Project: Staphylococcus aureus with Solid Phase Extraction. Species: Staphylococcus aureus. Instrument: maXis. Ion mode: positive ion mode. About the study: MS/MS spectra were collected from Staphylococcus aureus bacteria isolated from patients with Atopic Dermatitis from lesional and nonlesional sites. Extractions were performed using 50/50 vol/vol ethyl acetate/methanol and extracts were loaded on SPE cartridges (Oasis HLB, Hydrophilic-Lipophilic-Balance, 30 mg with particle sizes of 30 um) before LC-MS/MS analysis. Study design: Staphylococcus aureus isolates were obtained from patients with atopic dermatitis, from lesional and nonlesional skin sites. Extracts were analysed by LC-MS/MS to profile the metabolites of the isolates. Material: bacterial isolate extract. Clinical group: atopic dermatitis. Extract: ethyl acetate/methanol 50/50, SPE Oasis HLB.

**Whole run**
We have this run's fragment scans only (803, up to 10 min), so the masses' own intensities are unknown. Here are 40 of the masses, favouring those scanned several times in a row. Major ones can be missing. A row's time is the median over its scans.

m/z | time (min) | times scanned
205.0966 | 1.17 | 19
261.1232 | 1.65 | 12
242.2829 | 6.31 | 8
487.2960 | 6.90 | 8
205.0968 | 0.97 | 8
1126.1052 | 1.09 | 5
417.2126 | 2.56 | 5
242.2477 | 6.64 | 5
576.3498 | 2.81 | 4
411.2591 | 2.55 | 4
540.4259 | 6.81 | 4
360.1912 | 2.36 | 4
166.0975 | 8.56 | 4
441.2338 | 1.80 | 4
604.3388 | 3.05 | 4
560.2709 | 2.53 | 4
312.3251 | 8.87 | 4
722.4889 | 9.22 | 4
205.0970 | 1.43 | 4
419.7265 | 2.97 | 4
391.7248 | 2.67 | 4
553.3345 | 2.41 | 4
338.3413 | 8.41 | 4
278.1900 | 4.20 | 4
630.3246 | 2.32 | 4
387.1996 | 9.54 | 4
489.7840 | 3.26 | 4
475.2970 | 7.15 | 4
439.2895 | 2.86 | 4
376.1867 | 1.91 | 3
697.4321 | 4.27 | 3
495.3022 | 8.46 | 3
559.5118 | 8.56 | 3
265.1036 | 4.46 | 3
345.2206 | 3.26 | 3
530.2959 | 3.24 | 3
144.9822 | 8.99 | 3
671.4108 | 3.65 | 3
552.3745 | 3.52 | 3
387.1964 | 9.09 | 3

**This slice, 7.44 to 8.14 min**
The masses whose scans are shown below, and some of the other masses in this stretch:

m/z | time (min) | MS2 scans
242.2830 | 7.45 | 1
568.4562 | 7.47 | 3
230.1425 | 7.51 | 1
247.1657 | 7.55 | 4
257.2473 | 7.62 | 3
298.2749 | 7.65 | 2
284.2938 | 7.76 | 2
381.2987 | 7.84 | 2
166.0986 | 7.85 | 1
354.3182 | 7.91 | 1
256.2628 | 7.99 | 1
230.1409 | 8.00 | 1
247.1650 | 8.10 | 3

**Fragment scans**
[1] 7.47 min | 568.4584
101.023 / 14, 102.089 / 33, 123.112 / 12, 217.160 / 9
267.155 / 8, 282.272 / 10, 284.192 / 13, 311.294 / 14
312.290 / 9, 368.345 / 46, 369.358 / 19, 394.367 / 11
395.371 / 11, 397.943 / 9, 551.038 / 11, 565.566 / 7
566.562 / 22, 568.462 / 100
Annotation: Best ion formula, uncertain: C33H62NO6+. A better scan would help confirm this.

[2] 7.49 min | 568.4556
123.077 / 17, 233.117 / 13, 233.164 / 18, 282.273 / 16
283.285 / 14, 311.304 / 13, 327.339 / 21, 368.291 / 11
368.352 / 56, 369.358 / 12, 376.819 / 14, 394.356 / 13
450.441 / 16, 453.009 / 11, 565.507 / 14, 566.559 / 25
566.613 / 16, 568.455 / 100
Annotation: Best ion formula, uncertain: C33H62NO6+. A better scan would help confirm this.

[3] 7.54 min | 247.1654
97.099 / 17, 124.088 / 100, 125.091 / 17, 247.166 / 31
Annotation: Composition C12H19N6+; not identified further. A better scan would help confirm this.
Assigned peaks: 247.166 C12H19N6+ (precursor) | 124.088 C6H10N3+ | 97.099 C7H13+

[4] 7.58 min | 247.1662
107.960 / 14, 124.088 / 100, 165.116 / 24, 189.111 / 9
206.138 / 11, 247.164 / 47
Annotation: Best ion formula, uncertain: C12H19N6+.
Assigned peaks: 247.164 C12H19N6+ (precursor) | 206.138 C10H16N5+ (loss of C2H3N) | 189.111 C10H13N4+ (loss of C2H6N2) | 124.088 C6H10N3+

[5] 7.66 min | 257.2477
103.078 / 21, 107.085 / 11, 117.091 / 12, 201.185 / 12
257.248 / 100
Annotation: Composition C16H33O2+; not identified further. Likely class: Fatty Acyls.
Assigned peaks: 257.248 C16H33O2+ (precursor) | 201.185 C12H25O2+ (loss of C4H8) | 117.091 C6H13O2+ | 107.085 C8H11+

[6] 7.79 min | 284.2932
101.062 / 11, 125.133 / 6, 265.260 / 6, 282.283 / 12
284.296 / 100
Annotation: Best ion formula, uncertain: C18H38NO+.

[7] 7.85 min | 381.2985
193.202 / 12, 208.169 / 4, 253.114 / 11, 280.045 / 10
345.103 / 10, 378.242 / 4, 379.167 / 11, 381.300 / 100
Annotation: Composition C21H42NaO4+; not identified further. Another ion of the same compound would help confirm this.

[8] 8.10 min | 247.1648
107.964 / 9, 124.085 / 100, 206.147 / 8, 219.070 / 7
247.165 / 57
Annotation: Best ion formula, uncertain: C12H19N6+. A better scan would help confirm this.
Assigned peaks: 247.165 C12H19N6+ (precursor) | 124.085 C6H10N3+

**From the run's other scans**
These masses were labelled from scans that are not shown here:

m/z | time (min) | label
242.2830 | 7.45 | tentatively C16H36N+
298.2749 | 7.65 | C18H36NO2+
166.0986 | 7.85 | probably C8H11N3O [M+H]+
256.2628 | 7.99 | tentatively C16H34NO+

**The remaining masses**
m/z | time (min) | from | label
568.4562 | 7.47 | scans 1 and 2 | tentatively C33H62NO6+
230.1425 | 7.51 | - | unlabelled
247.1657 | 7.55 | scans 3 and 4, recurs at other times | probably C12H19N6+ (perhaps background, or a peak's tail)
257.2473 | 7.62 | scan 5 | C16H33O2+
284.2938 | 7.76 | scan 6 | tentatively C18H38NO+
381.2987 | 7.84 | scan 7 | probably C21H42NaO4+
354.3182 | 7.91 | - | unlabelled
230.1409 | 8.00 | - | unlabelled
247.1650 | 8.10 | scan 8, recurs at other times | tentatively C12H19N6+ (perhaps background, or a peak's tail)